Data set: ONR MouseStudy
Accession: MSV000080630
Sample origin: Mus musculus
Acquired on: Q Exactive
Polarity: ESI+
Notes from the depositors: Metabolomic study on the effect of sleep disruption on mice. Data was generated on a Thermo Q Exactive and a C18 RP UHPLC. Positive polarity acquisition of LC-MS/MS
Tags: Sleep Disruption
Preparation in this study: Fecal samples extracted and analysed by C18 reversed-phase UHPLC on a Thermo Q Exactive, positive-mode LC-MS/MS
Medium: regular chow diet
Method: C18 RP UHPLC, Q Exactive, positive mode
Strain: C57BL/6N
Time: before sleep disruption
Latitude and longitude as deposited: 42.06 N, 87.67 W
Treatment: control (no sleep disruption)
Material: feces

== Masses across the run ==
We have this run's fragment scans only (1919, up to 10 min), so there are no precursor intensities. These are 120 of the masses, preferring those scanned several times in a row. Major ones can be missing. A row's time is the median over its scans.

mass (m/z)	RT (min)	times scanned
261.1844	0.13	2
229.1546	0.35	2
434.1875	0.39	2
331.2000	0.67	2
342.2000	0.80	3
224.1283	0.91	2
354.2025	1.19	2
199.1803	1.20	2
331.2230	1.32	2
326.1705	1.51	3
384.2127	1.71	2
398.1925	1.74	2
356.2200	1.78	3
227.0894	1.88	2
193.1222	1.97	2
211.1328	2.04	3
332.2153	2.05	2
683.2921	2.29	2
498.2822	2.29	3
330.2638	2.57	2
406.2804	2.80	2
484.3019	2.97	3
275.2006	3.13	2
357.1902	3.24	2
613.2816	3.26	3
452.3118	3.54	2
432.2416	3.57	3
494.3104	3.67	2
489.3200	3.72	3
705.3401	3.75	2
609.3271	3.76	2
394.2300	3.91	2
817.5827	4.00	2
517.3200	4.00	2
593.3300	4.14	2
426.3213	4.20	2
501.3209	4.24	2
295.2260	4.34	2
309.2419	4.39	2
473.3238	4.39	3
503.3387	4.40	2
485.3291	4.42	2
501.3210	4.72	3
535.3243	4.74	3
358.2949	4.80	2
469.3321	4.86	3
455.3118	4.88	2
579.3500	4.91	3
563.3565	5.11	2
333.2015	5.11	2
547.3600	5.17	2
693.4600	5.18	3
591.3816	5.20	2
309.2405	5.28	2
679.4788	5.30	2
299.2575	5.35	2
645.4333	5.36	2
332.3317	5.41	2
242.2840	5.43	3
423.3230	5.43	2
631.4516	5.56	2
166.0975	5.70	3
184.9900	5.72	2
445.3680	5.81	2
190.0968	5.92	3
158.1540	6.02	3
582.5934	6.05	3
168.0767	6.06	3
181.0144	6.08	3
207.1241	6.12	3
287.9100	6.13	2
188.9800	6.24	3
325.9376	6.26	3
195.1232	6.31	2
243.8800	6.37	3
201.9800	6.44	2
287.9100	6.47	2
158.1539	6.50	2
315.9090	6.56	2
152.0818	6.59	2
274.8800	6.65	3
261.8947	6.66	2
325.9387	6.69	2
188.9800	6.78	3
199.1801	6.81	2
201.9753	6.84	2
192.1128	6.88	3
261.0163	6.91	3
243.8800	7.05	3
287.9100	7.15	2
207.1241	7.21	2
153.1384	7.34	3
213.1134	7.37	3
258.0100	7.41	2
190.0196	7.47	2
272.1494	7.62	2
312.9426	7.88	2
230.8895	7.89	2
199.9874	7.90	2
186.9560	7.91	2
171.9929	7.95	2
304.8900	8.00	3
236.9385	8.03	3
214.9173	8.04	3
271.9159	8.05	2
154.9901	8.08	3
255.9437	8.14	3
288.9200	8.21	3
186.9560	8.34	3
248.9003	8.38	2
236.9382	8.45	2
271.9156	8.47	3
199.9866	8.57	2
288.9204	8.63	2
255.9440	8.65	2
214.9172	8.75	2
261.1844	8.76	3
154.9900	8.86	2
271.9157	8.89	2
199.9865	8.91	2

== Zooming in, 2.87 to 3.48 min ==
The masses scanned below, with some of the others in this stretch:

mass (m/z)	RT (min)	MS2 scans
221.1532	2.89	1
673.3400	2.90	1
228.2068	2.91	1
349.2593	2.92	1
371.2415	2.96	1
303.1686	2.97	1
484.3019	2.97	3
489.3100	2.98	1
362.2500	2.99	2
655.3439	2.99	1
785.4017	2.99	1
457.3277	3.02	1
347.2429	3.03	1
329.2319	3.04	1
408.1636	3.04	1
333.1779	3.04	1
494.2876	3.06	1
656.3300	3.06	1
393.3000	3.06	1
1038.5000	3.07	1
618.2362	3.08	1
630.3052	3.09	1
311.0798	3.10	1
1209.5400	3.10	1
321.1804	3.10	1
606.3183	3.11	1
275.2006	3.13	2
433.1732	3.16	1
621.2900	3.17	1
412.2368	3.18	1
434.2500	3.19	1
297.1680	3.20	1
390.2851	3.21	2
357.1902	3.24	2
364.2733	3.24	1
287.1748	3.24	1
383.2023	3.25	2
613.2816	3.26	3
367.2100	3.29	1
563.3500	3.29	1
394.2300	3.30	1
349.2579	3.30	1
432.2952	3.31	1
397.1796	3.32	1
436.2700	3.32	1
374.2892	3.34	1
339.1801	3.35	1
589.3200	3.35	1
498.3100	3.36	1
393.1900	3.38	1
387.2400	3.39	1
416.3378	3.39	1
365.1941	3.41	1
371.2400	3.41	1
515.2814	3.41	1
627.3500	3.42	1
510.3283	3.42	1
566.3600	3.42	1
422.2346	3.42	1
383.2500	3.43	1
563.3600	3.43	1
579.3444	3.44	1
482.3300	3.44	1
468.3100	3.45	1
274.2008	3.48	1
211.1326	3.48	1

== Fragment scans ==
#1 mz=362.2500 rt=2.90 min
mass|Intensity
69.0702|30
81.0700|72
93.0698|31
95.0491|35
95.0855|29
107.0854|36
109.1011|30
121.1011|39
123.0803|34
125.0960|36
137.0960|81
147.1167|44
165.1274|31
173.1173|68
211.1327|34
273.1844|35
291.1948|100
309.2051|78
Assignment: Low-mass fragments fit 147.1167 C11H15+, 109.1011 C8H13+, 107.0854 C8H11+, 95.0855 C7H11+, 93.0698 C7H9+, 81.0700 C6H9+, 69.0702 C5H9+. Formula: undetermined. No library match.

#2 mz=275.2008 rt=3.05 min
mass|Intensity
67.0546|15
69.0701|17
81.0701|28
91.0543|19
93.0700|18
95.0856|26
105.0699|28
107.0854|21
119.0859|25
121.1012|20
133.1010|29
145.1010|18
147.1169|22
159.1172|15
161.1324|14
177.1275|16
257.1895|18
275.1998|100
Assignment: Mass differences fit H2O to 257.1895. Low-mass fragments fit 161.1324 C12H17+, 159.1172 C12H15+, 147.1169 C11H15+, 145.1010 C11H13+, 119.0859 C9H11+, 107.0854 C8H11+, 105.0699 C8H9+, 95.0856 C7H11+, 93.0700 C7H9+, 91.0543 C7H7+, 81.0701 C6H9+, 69.0701 C5H9+, 67.0546 C5H7+. Commonly read as 91.0543 (benzyl or tropylium), though other structures fit. Formula: undetermined. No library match.

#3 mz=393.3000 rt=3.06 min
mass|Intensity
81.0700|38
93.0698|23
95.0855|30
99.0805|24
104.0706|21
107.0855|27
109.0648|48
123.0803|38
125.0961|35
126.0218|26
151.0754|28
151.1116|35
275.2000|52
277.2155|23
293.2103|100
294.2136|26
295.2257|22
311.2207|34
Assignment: Low-mass fragments fit 107.0855 C8H11+, 104.0706 C4H10NO2+, 95.0855 C7H11+, 93.0698 C7H9+, 81.0700 C6H9+. Formula: undetermined. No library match.

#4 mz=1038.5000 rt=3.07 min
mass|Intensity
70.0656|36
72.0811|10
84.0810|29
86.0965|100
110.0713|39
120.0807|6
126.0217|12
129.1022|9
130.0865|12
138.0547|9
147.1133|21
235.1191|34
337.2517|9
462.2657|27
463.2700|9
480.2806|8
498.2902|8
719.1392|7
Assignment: Low-mass fragments fit 120.0807 C8H10N+, 86.0965 C5H12N+, 84.0810 C5H10N+, 72.0811 C4H10N+, 70.0656 C4H8N+. Commonly read as 86.0965 (leucine or isoleucine immonium), 84.0810 (lysine or pipecolate immonium), 70.0656 (proline immonium), though other structures fit. Formula: undetermined. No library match.

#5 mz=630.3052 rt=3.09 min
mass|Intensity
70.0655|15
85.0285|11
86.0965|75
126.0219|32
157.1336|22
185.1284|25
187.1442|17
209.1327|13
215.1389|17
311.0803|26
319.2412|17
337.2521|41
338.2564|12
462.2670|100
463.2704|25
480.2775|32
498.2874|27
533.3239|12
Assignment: Best ion formula, uncertain: C26H52N3O10S2+. Another ion of the same compound would help confirm this. Confidence 0.87.
Fragment ions:
  533.3239 C26H49N2O7S+ (loss of H3NO3S)
  498.2874 C21H44N3O8S+ (loss of C5H8O2S)
  480.2775 C22H42NO10+ (loss of C4H10N2S2)
  462.2670 C22H40NO9+ (loss of C4H12N2OS2)
  215.1389 C10H19N2O3+
  187.1442 C9H19N2O2+
  185.1284 C9H17N2O2+
  157.1336 C8H17N2O+
  126.0219 C2H8NO3S+
  86.0965 C5H12N+
  85.0285 C4H5O2+
  70.0655 C4H8N+

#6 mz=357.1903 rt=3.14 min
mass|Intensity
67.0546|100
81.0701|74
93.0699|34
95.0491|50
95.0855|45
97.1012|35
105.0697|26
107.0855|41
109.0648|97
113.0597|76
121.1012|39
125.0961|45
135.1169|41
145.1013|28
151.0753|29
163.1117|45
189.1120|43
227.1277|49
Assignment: Low-mass fragments fit 145.1013 C11H13+, 135.1169 C10H15+, 107.0855 C8H11+, 105.0697 C8H9+, 97.1012 C7H13+, 95.0855 C7H11+, 93.0699 C7H9+, 81.0701 C6H9+, 67.0546 C5H7+. Formula: undetermined. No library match.

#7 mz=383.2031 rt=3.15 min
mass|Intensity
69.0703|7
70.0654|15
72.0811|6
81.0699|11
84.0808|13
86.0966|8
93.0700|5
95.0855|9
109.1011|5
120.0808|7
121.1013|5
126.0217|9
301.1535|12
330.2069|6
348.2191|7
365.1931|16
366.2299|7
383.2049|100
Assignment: Mass differences fit H2O to 365.1931. Low-mass fragments fit 120.0808 C8H10N+, 109.1011 C8H13+, 95.0855 C7H11+, 93.0700 C7H9+, 86.0966 C5H12N+, 84.0808 C5H10N+, 81.0699 C6H9+, 72.0811 C4H10N+, 70.0654 C4H8N+, 69.0703 C5H9+. Commonly read as 120.0808 (phenylalanine immonium), 86.0966 (leucine or isoleucine immonium), 84.0808 (lysine or pipecolate immonium), though other structures fit. Formula candidates: C15H31N2O9+, score 0.36. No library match.

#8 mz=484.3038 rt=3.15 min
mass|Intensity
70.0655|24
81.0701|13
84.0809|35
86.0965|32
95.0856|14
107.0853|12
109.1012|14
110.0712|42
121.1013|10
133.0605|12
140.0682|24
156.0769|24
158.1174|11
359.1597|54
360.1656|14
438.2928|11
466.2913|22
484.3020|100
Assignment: Likely formula C24H41N3O7 ([M+H]+, ion C24H42N3O7+). This scan alone may not settle the call. Confidence 0.72.
Fragment ions:
  484.3020 C24H42N3O7+ (precursor)
  466.2913 C24H40N3O6+ (loss of H2O)
  158.1174 C8H16NO2+
  156.0769 C6H10N3O2+
  133.0605 C4H9N2O3+
  110.0712 C5H8N3+
  109.1012 C8H13+
  107.0853 C8H11+
  95.0856 C7H11+
  86.0965 C5H12N+
  84.0809 C5H10N+
  81.0701 C6H9+
  70.0655 C4H8N+

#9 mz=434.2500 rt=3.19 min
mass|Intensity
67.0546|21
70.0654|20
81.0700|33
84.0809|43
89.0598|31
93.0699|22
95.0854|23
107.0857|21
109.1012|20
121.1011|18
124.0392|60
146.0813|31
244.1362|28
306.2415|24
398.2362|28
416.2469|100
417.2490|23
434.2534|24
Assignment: Low-mass fragments fit 146.0813 C6H12NO3+, 109.1012 C8H13+, 107.0857 C8H11+, 95.0854 C7H11+, 93.0699 C7H9+, 89.0598 C4H9O2+, 84.0809 C5H10N+, 81.0700 C6H9+, 70.0654 C4H8N+, 67.0546 C5H7+. Commonly read as 89.0598 (polyethylene glycol unit), 84.0809 (lysine or pipecolate immonium), 70.0654 (proline immonium), though other structures fit. Formula: undetermined. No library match.

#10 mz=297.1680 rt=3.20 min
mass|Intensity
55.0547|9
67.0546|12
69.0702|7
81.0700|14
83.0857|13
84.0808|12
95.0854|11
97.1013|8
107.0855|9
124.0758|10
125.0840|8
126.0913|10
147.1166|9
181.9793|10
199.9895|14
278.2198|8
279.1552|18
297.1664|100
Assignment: Low-mass fragments fit 147.1166 C11H15+, 107.0855 C8H11+, 97.1013 C7H13+, 95.0854 C7H11+, 84.0808 C5H10N+, 83.0857 C6H11+, 81.0700 C6H9+, 69.0702 C5H9+, 67.0546 C5H7+, 55.0547 C4H7+. Commonly read as 84.0808 (lysine or pipecolate immonium), though other structures fit. Formula: undetermined. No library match.

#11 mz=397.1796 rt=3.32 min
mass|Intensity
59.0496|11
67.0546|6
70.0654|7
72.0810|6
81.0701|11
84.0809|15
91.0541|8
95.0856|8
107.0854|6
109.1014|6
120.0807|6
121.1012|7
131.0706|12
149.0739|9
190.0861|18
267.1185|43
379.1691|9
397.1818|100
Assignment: Likely formula C19H28N2O5S ([M+H]+, ion C19H29N2O5S+). This scan alone may not settle the call. Confidence 0.91.
Fragment ions:
  397.1818 C19H29N2O5S+ (precursor)
  379.1691 C19H27N2O4S+ (loss of H2O)
  267.1185 C18H19S+
  190.0861 C11H12NO2+
  149.0739 C5H13N2OS+
  131.0706 C6H11O3+
  120.0807 C8H10N+
  109.1014 C8H13+
  107.0854 C8H11+
  95.0856 C7H11+
  91.0541 C7H7+
  84.0809 C5H10N+
  81.0701 C6H9+
  72.0810 C4H10N+
  70.0654 C4H8N+
  67.0546 C5H7+
  59.0496 C3H7O+
Chance of each structure for C19H28N2O5S [M+H]+:
  CC(C)(CO)C(O)C(=O)NCCC(=O)NCCSC(=O)Cc1ccccc1 (in silico) 0.19
  not listed 0.81

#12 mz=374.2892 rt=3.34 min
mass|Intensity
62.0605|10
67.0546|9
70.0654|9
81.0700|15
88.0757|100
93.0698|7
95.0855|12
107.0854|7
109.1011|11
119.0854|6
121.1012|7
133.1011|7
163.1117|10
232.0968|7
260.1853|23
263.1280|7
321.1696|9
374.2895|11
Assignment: Best ion formula, uncertain: C20H40NO5+. This scan alone may not settle the call. Confidence 0.73.
Fragment ions:
  374.2895 C20H40NO5+ (precursor)
  260.1853 C13H26NO4+ (loss of C7H14O)
  163.1117 C11H15O+
  119.0854 C9H11+
  109.1011 C8H13+
  107.0854 C8H11+
  95.0855 C7H11+
  93.0698 C7H9+
  88.0757 C4H10NO+
  81.0700 C6H9+
  70.0654 C4H8N+
  67.0546 C5H7+
  62.0605 C2H8NO+

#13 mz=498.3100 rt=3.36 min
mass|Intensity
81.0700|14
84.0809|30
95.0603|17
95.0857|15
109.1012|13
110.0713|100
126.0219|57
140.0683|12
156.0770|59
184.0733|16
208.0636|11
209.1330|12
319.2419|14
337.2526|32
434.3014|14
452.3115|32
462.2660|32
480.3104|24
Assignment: Low-mass fragments fit 109.1012 C8H13+, 95.0857 C7H11+, 95.0603 C5H7N2+, 84.0809 C5H10N+, 81.0700 C6H9+. Commonly read as 84.0809 (lysine or pipecolate immonium), though other structures fit. Formula: undetermined. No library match.

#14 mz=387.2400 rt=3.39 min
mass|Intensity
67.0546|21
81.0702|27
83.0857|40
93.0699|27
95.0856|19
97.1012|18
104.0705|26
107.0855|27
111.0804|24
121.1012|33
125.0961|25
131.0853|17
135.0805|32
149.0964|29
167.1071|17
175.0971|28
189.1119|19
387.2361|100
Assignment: Low-mass fragments fit 131.0853 C10H11+, 107.0855 C8H11+, 104.0705 C4H10NO2+, 97.1012 C7H13+, 95.0856 C7H11+, 93.0699 C7H9+, 83.0857 C6H11+, 81.0702 C6H9+, 67.0546 C5H7+. Formula: undetermined. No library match.

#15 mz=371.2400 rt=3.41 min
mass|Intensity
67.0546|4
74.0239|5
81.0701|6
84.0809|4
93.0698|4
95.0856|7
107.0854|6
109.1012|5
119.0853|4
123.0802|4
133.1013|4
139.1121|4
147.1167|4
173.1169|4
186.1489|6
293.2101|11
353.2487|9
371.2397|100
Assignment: Low-mass fragments fit 147.1167 C11H15+, 119.0853 C9H11+, 109.1012 C8H13+, 107.0854 C8H11+, 95.0856 C7H11+, 93.0698 C7H9+, 84.0809 C5H10N+, 81.0701 C6H9+, 74.0239 C2H4NO2+, 67.0546 C5H7+. Commonly read as 84.0809 (lysine or pipecolate immonium), though other structures fit. Formula: undetermined. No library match.

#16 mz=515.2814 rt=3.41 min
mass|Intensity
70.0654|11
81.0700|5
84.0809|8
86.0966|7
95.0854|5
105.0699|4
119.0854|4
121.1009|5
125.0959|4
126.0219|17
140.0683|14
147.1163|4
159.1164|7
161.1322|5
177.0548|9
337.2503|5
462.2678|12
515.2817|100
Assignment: Low-mass fragments fit 161.1322 C12H17+, 159.1164 C12H15+, 147.1163 C11H15+, 119.0854 C9H11+, 105.0699 C8H9+, 95.0854 C7H11+, 86.0966 C5H12N+, 84.0809 C5H10N+, 81.0700 C6H9+, 70.0654 C4H8N+. Commonly read as 86.0966 (leucine or isoleucine immonium), 84.0809 (lysine or pipecolate immonium), 70.0654 (proline immonium), though other structures fit. Formula: undetermined. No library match.

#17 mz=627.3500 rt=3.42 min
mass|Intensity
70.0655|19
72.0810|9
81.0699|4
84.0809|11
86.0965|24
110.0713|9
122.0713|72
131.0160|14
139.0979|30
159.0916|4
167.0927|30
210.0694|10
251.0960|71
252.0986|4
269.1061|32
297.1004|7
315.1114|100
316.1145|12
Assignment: Low-mass fragments fit 86.0965 C5H12N+, 84.0809 C5H10N+, 72.0810 C4H10N+, 70.0655 C4H8N+. Commonly read as 86.0965 (leucine or isoleucine immonium), 70.0655 (proline immonium), though other structures fit. Formula: undetermined. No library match.

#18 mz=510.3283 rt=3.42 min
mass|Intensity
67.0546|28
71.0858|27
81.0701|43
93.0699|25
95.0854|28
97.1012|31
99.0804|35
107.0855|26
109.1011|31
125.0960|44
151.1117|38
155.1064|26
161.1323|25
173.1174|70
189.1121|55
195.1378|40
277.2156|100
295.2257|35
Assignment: Likely formula C24H44O10 ([M+NH4]+, ion C24H48NO10+). Confidence 0.89.
Fragment ions:
  277.2156 C18H29O2+
  195.1378 C12H19O2+
  189.1121 C9H17O4+
  173.1174 C9H17O3+
  161.1323 C12H17+
  155.1064 C9H15O2+
  151.1117 C10H15O+
  125.0960 C8H13O+
  109.1011 C8H13+
  107.0855 C8H11+
  99.0804 C6H11O+
  97.1012 C7H13+
  95.0854 C7H11+
  93.0699 C7H9+
  81.0701 C6H9+
  71.0858 C5H11+
  67.0546 C5H7+

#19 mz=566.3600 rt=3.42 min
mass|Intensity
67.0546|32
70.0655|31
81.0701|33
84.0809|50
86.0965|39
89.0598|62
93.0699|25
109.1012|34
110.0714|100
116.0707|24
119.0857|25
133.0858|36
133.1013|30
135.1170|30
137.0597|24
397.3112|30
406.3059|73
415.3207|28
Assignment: Low-mass fragments fit 135.1170 C10H15+, 119.0857 C9H11+, 116.0707 C5H10NO2+, 109.1012 C8H13+, 93.0699 C7H9+, 89.0598 C4H9O2+, 86.0965 C5H12N+, 84.0809 C5H10N+, 81.0701 C6H9+, 70.0655 C4H8N+, 67.0546 C5H7+. Commonly read as 89.0598 (polyethylene glycol unit), 86.0965 (leucine or isoleucine immonium), 84.0809 (lysine or pipecolate immonium), though other structures fit. Formula: undetermined. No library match.

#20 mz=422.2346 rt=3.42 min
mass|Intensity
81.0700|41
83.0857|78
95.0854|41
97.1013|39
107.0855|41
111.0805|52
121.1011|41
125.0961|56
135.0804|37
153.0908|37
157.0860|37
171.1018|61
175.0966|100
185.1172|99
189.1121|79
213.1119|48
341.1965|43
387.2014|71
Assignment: Low-mass fragments fit 107.0855 C8H11+, 97.1013 C7H13+, 95.0854 C7H11+, 83.0857 C6H11+, 81.0700 C6H9+. Formula candidates: C23H36NO4S+, score 0.47. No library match.

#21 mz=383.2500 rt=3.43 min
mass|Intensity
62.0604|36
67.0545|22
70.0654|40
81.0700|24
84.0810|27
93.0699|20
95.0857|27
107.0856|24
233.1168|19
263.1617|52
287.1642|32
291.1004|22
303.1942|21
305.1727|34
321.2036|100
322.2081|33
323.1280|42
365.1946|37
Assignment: Low-mass fragments fit 107.0856 C8H11+, 95.0857 C7H11+, 93.0699 C7H9+, 84.0810 C5H10N+, 81.0700 C6H9+, 70.0654 C4H8N+, 67.0545 C5H7+, 62.0604 C2H8NO+. Commonly read as 84.0810 (lysine or pipecolate immonium), 70.0654 (proline immonium), though other structures fit. Formula: undetermined. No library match.

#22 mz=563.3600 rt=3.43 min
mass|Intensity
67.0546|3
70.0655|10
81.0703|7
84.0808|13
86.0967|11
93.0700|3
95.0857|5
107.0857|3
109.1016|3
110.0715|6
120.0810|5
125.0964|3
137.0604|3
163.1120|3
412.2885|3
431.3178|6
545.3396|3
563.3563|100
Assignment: Mass differences fit C5H8O4 to 431.3178. Low-mass fragments fit 120.0810 C8H10N+, 109.1016 C8H13+, 107.0857 C8H11+, 95.0857 C7H11+, 93.0700 C7H9+, 86.0967 C5H12N+, 84.0808 C5H10N+, 81.0703 C6H9+, 70.0655 C4H8N+, 67.0546 C5H7+. Commonly read as 120.0810 (phenylalanine immonium), 86.0967 (leucine or isoleucine immonium), 84.0808 (lysine or pipecolate immonium), though other structures fit. Formula: undetermined. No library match.

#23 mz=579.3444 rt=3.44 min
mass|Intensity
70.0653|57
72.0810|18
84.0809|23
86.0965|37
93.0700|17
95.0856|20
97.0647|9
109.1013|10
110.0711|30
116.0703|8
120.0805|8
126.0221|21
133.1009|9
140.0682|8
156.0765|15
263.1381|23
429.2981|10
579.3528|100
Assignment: Low-mass fragments fit 120.0805 C8H10N+, 116.0703 C5H10NO2+, 109.1013 C8H13+, 95.0856 C7H11+, 93.0700 C7H9+, 86.0965 C5H12N+, 84.0809 C5H10N+, 72.0810 C4H10N+, 70.0653 C4H8N+. Commonly read as 86.0965 (leucine or isoleucine immonium), 84.0809 (lysine or pipecolate immonium), 70.0653 (proline immonium), though other structures fit. Formula: undetermined. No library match.

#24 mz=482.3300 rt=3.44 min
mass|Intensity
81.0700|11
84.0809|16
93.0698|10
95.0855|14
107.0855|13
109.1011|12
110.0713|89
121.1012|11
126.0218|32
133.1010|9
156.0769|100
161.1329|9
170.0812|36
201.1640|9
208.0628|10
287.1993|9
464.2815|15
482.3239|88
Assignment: Low-mass fragments fit 161.1329 C12H17+, 109.1011 C8H13+, 107.0855 C8H11+, 95.0855 C7H11+, 93.0698 C7H9+, 84.0809 C5H10N+, 81.0700 C6H9+. Commonly read as 84.0809 (lysine or pipecolate immonium), though other structures fit. Formula: undetermined. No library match.

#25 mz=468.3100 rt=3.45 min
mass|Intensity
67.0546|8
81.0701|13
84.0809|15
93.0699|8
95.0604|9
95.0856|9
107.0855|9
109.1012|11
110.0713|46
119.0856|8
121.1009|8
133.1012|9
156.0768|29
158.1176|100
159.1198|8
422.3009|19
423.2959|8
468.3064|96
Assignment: Best ion formula, uncertain: C22H47NO7P+. The call may need more than this one scan. Confidence 0.59.
Fragment ions:
  468.3064 C22H47NO7P+ (precursor)
  422.3009 C21H45NO5P+ (loss of CH2O2)
  158.1176 C8H16NO2+
  119.0856 C9H11+
  109.1012 C8H13+
  107.0855 C8H11+
  95.0856 C7H11+
  93.0699 C7H9+
  84.0809 C5H10N+
  81.0701 C6H9+
  67.0546 C5H7+

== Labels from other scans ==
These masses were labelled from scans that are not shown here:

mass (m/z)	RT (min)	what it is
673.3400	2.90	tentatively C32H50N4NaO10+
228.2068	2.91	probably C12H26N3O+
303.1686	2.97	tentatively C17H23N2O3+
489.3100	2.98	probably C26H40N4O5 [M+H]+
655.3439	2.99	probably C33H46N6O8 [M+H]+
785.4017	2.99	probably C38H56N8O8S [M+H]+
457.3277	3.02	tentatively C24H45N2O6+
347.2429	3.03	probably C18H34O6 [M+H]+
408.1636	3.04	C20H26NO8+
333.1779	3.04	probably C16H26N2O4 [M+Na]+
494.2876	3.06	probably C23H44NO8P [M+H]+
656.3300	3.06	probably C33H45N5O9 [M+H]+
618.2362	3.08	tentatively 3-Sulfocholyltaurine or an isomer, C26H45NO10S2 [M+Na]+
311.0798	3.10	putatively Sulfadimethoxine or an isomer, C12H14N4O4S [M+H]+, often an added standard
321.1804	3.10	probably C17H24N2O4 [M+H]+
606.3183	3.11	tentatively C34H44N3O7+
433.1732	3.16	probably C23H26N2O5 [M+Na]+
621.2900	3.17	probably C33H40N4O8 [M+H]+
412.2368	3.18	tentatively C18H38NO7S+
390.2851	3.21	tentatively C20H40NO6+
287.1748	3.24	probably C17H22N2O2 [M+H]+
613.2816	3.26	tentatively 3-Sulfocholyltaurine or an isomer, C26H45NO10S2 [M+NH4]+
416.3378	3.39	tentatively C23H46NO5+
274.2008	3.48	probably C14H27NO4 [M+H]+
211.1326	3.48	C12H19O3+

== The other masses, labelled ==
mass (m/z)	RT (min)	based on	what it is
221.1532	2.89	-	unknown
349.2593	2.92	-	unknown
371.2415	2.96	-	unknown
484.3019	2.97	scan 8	probably C24H41N3O7 [M+H]+
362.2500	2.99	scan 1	unknown
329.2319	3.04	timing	probably [M+H-H2O]+ of the molecule that gives 347.2429 (C18H34O6)
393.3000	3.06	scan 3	unknown
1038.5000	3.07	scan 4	unknown
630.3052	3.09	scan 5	tentatively C26H52N3O10S2+
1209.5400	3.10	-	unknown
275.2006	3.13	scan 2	unknown
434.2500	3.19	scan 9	unknown
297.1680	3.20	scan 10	unknown
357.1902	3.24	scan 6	unknown
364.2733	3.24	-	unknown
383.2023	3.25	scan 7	unknown
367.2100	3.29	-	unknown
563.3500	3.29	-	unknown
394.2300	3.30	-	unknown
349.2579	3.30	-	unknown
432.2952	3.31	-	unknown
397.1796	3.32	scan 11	probably C19H28N2O5S [M+H]+
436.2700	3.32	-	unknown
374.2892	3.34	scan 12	tentatively C20H40NO5+
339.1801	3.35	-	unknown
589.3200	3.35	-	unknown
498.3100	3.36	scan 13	unknown
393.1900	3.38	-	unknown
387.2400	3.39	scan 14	unknown
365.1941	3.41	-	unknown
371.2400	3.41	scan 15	unknown
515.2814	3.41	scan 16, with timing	probably [M+Na]+ of the molecule that gives 510.3283 (C24H44O10)
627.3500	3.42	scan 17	unknown
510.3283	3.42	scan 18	probably C24H44O10 [M+NH4]+
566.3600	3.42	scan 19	unknown
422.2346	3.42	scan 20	unknown
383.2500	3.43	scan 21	unknown
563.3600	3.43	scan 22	unknown
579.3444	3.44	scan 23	unknown
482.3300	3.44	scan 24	unknown
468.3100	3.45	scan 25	tentatively C22H47NO7P+

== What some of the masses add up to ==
- At 3.03 min, 2 masses probably come from one molecule, C18H34O6: 347.2429 [M+H]+ and 329.2319 [M+H-H2O]+.
- At 3.42 min, 2 masses probably come from one molecule, C24H44O10: 510.3283 [M+NH4]+ and 515.2814 [M+Na]+.